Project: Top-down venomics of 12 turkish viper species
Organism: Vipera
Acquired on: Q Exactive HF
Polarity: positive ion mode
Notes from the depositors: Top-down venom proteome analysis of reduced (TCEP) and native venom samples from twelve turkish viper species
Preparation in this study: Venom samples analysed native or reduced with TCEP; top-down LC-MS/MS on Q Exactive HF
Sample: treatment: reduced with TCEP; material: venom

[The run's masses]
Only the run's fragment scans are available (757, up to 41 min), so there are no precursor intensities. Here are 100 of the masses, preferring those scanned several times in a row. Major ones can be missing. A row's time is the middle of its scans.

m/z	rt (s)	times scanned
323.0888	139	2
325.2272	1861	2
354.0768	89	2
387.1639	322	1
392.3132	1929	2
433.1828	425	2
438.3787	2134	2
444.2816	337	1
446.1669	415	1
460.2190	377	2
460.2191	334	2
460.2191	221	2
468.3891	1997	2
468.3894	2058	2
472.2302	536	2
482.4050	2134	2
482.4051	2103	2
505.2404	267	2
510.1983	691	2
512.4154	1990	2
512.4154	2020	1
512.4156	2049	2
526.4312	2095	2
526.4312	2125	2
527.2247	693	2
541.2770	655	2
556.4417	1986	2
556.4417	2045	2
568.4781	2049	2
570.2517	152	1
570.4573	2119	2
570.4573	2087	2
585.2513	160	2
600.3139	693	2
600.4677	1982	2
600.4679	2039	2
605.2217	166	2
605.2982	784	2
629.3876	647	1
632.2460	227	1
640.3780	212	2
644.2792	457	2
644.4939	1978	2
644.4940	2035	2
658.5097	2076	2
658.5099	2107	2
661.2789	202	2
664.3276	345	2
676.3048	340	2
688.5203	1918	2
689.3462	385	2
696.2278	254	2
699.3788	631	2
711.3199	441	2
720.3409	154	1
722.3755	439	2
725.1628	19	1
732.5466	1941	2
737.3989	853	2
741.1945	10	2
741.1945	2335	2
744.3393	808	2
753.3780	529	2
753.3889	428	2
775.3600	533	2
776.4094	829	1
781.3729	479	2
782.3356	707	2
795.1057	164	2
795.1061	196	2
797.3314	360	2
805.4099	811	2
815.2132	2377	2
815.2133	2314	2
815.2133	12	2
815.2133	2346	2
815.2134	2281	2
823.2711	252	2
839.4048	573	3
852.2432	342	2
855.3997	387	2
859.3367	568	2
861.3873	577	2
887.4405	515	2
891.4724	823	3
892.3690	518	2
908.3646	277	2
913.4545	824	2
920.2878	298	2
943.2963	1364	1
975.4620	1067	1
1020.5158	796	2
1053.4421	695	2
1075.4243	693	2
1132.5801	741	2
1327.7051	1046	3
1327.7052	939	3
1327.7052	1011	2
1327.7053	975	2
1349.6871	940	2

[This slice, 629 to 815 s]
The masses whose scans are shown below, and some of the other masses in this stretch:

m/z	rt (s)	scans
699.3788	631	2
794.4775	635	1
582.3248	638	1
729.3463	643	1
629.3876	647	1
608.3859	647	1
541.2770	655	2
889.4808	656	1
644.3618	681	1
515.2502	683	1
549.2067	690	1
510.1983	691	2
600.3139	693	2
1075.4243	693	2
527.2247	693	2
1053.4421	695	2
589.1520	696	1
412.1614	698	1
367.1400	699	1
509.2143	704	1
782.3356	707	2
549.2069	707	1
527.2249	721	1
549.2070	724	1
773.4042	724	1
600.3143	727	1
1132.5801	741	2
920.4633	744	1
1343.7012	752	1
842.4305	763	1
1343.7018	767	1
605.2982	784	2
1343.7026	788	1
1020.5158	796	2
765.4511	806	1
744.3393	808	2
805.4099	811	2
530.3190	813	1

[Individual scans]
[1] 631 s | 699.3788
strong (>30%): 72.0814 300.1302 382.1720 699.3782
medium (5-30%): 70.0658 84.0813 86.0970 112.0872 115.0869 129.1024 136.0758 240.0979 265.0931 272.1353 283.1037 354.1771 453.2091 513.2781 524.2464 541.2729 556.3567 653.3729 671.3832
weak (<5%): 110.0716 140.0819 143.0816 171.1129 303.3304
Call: Neutral losses: CO to 671.3832, CH2O2 to 653.3729. Low-mass fragments fit 171.1129 C8H15N2O2+, 143.0816 C6H11N2O2+, 140.0819 C6H10N3O+, 136.0758 C8H10NO+, 115.0869 C5H11N2O+, 112.0872 C5H10N3+, 110.0716 C5H8N3+, 86.0970 C5H12N+, 84.0813 C5H10N+. Often a marker: 136.0758 (tyrosine immonium), 86.0970 (leucine or isoleucine immonium), 84.0813 (lysine or pipecolate immonium); isomers are possible.

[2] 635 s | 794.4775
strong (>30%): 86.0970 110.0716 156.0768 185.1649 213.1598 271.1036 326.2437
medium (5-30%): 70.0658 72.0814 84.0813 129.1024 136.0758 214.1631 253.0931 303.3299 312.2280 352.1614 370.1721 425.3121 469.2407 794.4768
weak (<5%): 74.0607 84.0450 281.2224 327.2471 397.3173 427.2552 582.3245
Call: Low-mass fragments fit 156.0768 C6H10N3O2+, 136.0758 C8H10NO+, 110.0716 C5H8N3+, 86.0970 C5H12N+, 84.0813 C5H10N+. Often a marker: 110.0716 (histidine immonium), 86.0970 (leucine or isoleucine immonium), 84.0813 (lysine or pipecolate immonium); isomers are possible.

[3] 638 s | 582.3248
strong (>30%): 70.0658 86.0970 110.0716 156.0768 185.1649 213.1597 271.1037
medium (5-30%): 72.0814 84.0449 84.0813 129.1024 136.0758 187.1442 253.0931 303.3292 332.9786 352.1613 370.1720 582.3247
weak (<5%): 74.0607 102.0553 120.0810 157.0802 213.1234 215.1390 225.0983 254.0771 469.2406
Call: Tentative composition C26H44N7O8+. (p = 0.60).
Assigned peaks:
70.0658: C4H8N+
72.0814: C4H10N+
74.0607: C3H8NO+
84.0449: C4H6NO+
84.0813: C5H10N+
86.0970: C5H12N+
110.0716: C5H8N3+
120.0810: C8H10N+
136.0758: C8H10NO+
156.0768: C6H10N3O2+
185.1649: C10H21N2O+
187.1442: C9H19N2O2+
213.1234: C10H17N2O3+
213.1597: C11H21N2O2+
225.0983: C9H13N4O3+
253.0931: C10H13N4O4+
271.1037: C10H15N4O5+
352.1613: C15H22N5O5+
370.1720: C15H24N5O6+
469.2406: C20H33N6O7+
582.3247: precursor
Structure candidates for C26H43N7O8 [M+H]+, most likely first:
CC(C)CC(N)C(=O)NC(C(=O)NC(C(=O)NC(CC(=O)O)C(=O)NC(Cc1cnc[nH]1)C(=O)O)C(C)C)C(C)C (in silico): 0.05
CCC(C)C(N)C(=O)NC(C(=O)NC(C(=O)NC(CC(=O)O)C(=O)NC(Cc1cnc[nH]1)C(=O)O)C(C)C)C(C)C (in silico): 0.05
not listed: 0.90

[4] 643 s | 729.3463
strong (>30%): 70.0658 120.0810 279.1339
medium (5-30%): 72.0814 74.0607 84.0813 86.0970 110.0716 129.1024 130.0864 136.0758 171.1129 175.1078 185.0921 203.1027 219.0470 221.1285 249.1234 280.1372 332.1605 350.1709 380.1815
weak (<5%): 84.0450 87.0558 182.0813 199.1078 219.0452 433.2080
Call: Low-mass fragments fit 171.1129 C8H15N2O2+, 136.0758 C8H10NO+, 130.0864 C6H12NO2+, 120.0810 C8H10N+, 110.0716 C5H8N3+, 86.0970 C5H12N+, 84.0813 C5H10N+. Often a marker: 120.0810 (phenylalanine immonium), 84.0813 (lysine or pipecolate immonium); isomers are possible.

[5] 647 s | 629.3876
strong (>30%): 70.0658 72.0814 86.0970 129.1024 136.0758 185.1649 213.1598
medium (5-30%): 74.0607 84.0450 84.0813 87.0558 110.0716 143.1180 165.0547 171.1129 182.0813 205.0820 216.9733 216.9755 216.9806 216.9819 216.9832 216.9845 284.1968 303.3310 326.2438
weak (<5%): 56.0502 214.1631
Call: Tentative composition C29H53N6O9+. This spectrum alone may not be enough to confirm it. (p = 0.61).
Assigned peaks:
56.0502: C3H6N+
70.0658: C4H8N+
72.0814: C4H10N+
74.0607: C3H8NO+
84.0450: C4H6NO+
84.0813: C5H10N+
86.0970: C5H12N+
87.0558: C3H7N2O+
110.0716: C5H8N3+
136.0758: C8H10NO+
143.1180: C7H15N2O+
165.0547: C9H9O3+
171.1129: C8H15N2O2+
182.0813: C9H12NO3+
185.1649: C10H21N2O+
205.0820: C7H13N2O5+
213.1598: C11H21N2O2+
216.9832: C4HN4O7+
216.9845: C4HN4O7+
284.1968: C14H26N3O3+
326.2438: C17H32N3O3+

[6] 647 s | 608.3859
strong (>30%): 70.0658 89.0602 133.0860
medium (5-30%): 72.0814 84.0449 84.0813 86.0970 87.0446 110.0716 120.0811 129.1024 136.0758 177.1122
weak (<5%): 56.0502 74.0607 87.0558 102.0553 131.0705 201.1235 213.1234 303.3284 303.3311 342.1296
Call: Tentative composition C26H58NO14+. (p = 0.78).
Assigned peaks:
87.0446: C4H7O2+
89.0602: C4H9O2+
133.0860: C6H13O3+
177.1122: C8H17O4+

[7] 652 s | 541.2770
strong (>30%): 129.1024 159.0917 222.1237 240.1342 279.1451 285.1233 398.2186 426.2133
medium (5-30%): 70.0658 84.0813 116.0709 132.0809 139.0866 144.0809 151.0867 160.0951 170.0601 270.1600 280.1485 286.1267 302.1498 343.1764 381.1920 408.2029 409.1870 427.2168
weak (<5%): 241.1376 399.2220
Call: Ion C27H37N6O6+, likely [M+H]+ of C27H36N6O6; structure open. (p = 0.99).
Assigned peaks:
70.0658: C4H8N+
84.0813: C5H10N+
116.0709: C5H10NO2+
132.0809: C9H10N+
139.0866: C7H11N2O+
144.0809: C10H10N+
151.0867: C8H11N2O+
159.0917: C10H11N2+
170.0601: C11H8NO+
222.1237: C11H16N3O2+
240.1342: C11H18N3O3+
270.1600: C16H20N3O+
279.1451: C13H19N4O3+
285.1233: C16H17N2O3+
302.1498: C16H20N3O3+
343.1764: C18H23N4O3+
381.1920: C21H25N4O3+
398.2186: C21H28N5O3+
408.2029: C22H26N5O3+
409.1870: C22H25N4O4+
426.2133: C22H28N5O4+

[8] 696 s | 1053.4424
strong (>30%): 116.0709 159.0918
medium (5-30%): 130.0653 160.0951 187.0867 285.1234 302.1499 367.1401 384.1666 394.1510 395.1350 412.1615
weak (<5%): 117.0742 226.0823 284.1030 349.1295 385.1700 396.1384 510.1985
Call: Ion C50H61N12O14+, likely [2M+H]+ of C25H30N6O7; structure open. Another ion of the same compound would help confirm this. (p = 0.91).
Assigned peaks:
116.0709: C5H10NO2+
130.0653: C9H8N+
159.0918: C10H11N2+
187.0867: C11H11N2O+
285.1234: C16H17N2O3+
302.1499: C16H20N3O3+

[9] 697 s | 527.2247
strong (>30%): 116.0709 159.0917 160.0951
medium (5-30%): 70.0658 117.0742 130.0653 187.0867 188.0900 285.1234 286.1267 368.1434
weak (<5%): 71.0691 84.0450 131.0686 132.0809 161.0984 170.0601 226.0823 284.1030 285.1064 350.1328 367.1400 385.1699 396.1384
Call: Appears at about the same time as scan 8, and the two masses fit one molecule, C25H30N6O7, as [2M+H]+ there and [M+H]+ here. The ion is then C25H31N6O7+.
Assigned peaks:
70.0658: C4H8N+
84.0450: C4H6NO+
116.0709: C5H10NO2+
130.0653: C9H8N+
159.0917: C10H11N2+
187.0867: C11H11N2O+
285.1234: C16H17N2O3+
Structure candidates for C25H30N6O7 [M+H]+, most likely first:
NC(=O)CC(NC(=O)C1CCC(=O)N1)C(=O)NC(Cc1c[nH]c2ccccc12)C(=O)N1CCCC1C(=O)O (in silico): 0.21
not listed: 0.79

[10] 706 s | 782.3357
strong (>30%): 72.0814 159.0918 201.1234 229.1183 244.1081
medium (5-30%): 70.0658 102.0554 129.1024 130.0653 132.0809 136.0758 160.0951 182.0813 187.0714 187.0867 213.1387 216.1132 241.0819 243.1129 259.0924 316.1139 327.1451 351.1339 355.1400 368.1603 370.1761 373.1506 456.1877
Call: Ion C37H48N7O12+, likely [M+H]+ of C37H47N7O12; structure open. (p = 0.99). Class: Polypeptides.
Assigned peaks:
70.0658: C4H8N+
72.0814: C4H10N+
102.0554: C4H8NO2+
130.0653: C9H8N+
132.0809: C9H10N+
136.0758: C8H10NO+
159.0918: C10H11N2+
182.0813: C9H12NO3+
187.0714: C7H11N2O4+
187.0867: C11H11N2O+
201.1234: C9H17N2O3+
213.1387: C14H17N2+
216.1132: C12H14N3O+
229.1183: C10H17N2O4+
241.0819: C10H13N2O5+
243.1129: C14H15N2O2+
244.1081: C13H14N3O2+
259.0924: C10H15N2O6+
316.1139: C12H18N3O7+
351.1339: C20H19N2O4+
368.1603: C20H22N3O4+
370.1761: C20H24N3O4+

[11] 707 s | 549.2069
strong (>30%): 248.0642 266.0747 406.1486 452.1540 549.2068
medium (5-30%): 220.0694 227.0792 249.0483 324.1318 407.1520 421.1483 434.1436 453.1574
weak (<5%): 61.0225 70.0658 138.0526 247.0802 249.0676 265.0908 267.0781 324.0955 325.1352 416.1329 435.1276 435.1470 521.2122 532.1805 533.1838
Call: Ion C25H30N6NaO7+, likely [M+Na]+ of C25H30N6O7; structure open. (p = 0.99).
Assigned peaks:
138.0526: C5H9NNaO2+
220.0694: C8H11N3NaO3+
227.0792: C11H12N2NaO2+
248.0642: C9H11N3NaO4+
249.0483: C9H10N2NaO5+
266.0747: C9H13N3NaO5+
324.0955: C15H15N3NaO4+
324.1318: C16H19N3NaO3+
406.1486: C19H21N5NaO4+
416.1329: C20H19N5NaO4+
434.1436: C20H21N5NaO5+
435.1276: C20H20N4NaO6+
452.1540: C20H23N5NaO6+
532.1805: C25H27N5NaO7+
549.2068: precursor
Structure candidates for C25H30N6O7 [M+Na]+, most likely first:
NC(=O)CC(NC(=O)C1CCC(=O)N1)C(=O)NC(Cc1c[nH]c2ccccc12)C(=O)N1CCCC1C(=O)O (in silico): 0.16
not listed: 0.84

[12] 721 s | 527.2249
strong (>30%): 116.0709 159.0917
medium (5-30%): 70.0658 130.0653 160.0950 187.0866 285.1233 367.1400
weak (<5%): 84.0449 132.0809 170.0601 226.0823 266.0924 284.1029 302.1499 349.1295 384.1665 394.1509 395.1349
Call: Ion C25H31N6O7+, likely [M+H]+ of C25H30N6O7; structure open. (p = 0.99). Class: Polypeptides.
Assigned peaks:
70.0658: C4H8N+
116.0709: C5H10NO2+
130.0653: C9H8N+
159.0917: C10H11N2+
187.0866: C11H11N2O+
284.1029: C15H14N3O3+
285.1233: C16H17N2O3+
367.1400: C19H19N4O4+
384.1665: C19H22N5O4+
Structure candidates for C25H30N6O7 [M+H]+, most likely first:
NC(=O)CC(NC(=O)C1CCC(=O)N1)C(=O)NC(Cc1c[nH]c2ccccc12)C(=O)N1CCCC1C(=O)O (in silico): 0.21
not listed: 0.79

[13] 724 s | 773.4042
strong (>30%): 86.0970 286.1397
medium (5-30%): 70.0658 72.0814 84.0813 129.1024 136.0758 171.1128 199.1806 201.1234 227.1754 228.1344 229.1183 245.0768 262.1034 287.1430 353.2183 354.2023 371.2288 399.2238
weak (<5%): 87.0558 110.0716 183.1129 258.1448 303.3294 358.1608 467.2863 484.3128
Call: Low-mass fragments fit 171.1128 C8H15N2O2+, 136.0758 C8H10NO+, 86.0970 C5H12N+, 84.0813 C5H10N+. Often a marker: 86.0970 (leucine or isoleucine immonium); isomers are possible.

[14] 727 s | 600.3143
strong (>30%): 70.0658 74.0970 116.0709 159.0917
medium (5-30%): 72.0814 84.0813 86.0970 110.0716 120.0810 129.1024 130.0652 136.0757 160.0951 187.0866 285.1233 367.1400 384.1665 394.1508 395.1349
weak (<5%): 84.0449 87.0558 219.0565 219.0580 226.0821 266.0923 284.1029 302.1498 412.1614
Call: Ion C29H42N7O7+, likely [M+NH4]+ of C29H38N6O7; structure open. (p = 0.78).
Assigned peaks:
70.0658: C4H8N+
72.0814: C4H10N+
74.0970: C4H12N+
84.0813: C5H10N+
86.0970: C5H12N+
110.0716: C5H8N3+
116.0709: C5H10NO2+
120.0810: C8H10N+
130.0652: C9H8N+
136.0757: C8H10NO+
159.0917: C10H11N2+
187.0866: C11H11N2O+
226.0821: C9H12N3O4+
285.1233: C16H17N2O3+
302.1498: C16H20N3O3+
367.1400: C19H19N4O4+
384.1665: C19H22N5O4+
394.1508: C20H20N5O4+
395.1349: C20H19N4O5+
412.1614: C20H22N5O5+

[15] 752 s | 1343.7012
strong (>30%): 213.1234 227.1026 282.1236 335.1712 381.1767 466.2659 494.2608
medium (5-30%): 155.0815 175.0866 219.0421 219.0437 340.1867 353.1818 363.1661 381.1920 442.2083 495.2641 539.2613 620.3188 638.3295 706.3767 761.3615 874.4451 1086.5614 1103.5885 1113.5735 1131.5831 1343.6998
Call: Low-mass fragments fit 155.0815 C7H11N2O2+.

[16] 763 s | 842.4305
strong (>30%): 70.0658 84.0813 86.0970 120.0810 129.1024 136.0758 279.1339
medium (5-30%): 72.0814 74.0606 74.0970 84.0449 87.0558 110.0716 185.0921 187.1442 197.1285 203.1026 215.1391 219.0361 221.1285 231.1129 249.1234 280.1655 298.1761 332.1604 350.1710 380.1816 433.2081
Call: Low-mass fragments fit 136.0758 C8H10NO+, 120.0810 C8H10N+, 110.0716 C5H8N3+, 87.0558 C3H7N2O+, 86.0970 C5H12N+, 84.0813 C5H10N+, 84.0449 C4H6NO+, 74.0606 C3H8NO+. Often a marker: 136.0758 (tyrosine immonium), 120.0810 (phenylalanine immonium), 86.0970 (leucine or isoleucine immonium); isomers are possible.

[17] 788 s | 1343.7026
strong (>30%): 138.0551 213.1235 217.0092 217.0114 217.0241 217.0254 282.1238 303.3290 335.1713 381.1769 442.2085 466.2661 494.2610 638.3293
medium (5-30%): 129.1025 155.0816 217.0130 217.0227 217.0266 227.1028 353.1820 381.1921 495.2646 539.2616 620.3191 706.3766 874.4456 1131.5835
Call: Low-mass fragments fit 155.0816 C7H11N2O2+, 138.0551 C7H8NO2+.

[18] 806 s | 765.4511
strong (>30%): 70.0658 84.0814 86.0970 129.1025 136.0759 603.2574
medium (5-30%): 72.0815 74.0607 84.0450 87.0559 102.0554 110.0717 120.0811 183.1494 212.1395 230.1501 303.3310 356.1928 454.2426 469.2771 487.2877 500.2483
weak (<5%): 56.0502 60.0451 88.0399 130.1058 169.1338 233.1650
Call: Ion C36H61N8O10+, likely [M+H]+ of C36H60N8O10; structure open. A better scan would help confirm this. (p = 0.85).
Assigned peaks:
56.0502: C3H6N+
60.0451: C2H6NO+
70.0658: C4H8N+
72.0815: C4H10N+
74.0607: C3H8NO+
84.0450: C4H6NO+
84.0814: C5H10N+
86.0970: C5H12N+
87.0559: C3H7N2O+
88.0399: C3H6NO2+
102.0554: C4H8NO2+
110.0717: C5H8N3+
120.0811: C8H10N+
136.0759: C8H10NO+
169.1338: C9H17N2O+
183.1494: C10H19N2O+
212.1395: C10H18N3O2+
230.1501: C10H20N3O3+
487.2877: C21H39N6O7+

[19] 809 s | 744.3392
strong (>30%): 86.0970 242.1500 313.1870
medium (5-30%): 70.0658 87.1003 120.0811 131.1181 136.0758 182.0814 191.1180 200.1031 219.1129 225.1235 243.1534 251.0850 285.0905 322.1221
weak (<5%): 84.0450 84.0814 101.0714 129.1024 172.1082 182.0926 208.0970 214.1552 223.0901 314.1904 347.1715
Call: Low-mass fragments fit 136.0758 C8H10NO+, 131.1181 C6H15N2O+, 120.0811 C8H10N+, 86.0970 C5H12N+. Often a marker: 120.0811 (phenylalanine immonium), 86.0970 (leucine or isoleucine immonium); isomers are possible.

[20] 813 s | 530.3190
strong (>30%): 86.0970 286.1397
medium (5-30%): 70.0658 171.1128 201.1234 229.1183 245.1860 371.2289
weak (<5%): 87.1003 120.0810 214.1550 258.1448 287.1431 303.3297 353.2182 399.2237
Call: Low-mass fragments fit 171.1128 C8H15N2O2+, 86.0970 C5H12N+. Often a marker: 86.0970 (leucine or isoleucine immonium); isomers are possible.

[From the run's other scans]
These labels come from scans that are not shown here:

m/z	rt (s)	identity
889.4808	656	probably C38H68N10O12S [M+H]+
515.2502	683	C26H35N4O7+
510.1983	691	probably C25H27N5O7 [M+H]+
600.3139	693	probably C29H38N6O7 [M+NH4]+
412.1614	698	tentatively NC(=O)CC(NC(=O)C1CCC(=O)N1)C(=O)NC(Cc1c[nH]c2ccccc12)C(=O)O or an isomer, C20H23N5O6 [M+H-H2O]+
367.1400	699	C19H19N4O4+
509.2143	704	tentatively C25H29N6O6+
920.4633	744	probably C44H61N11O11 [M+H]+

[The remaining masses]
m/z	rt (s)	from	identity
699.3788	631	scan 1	unknown
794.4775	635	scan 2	unknown
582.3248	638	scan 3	tentatively C26H44N7O8+
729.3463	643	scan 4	unknown
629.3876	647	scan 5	tentatively C29H53N6O9+
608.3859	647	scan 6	tentatively C26H58NO14+
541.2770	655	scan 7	probably C27H36N6O6 [M+H]+
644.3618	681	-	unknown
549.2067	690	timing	probably [M+Na]+ of the molecule that gives 527.2247 (C25H30N6O7)
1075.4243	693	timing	probably [2M+Na]+ of the molecule that gives 527.2247 (C25H30N6O7)
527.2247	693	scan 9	probably C25H30N6O7 [M+H]+
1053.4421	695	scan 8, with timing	probably [2M+H]+ of the molecule that gives 527.2247 (C25H30N6O7)
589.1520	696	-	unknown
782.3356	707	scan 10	probably C37H47N7O12 [M+H]+
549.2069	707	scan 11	probably C25H30N6O7 [M+Na]+
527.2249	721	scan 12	probably C25H30N6O7 [M+H]+
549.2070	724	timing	probably [M+Na]+ of the molecule that gives 527.2249 (C25H30N6O7)
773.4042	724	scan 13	unknown
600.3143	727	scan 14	probably C29H38N6O7 [M+NH4]+
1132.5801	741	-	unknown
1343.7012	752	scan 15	unknown
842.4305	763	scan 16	unknown
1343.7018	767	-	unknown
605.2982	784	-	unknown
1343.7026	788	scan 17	unknown
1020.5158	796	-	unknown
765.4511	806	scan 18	probably C36H60N8O10 [M+H]+
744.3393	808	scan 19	unknown
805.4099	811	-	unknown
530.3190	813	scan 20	unknown

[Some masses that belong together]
- At 693 s, 4 masses probably come from one molecule, C25H30N6O7: 527.2247 [M+H]+, 549.2067 [M+Na]+, 1053.4421 [2M+H]+ and 1075.4243 [2M+Na]+.
- At 721 s, 2 masses probably come from one molecule, C25H30N6O7: 527.2249 [M+H]+ and 549.2070 [M+Na]+.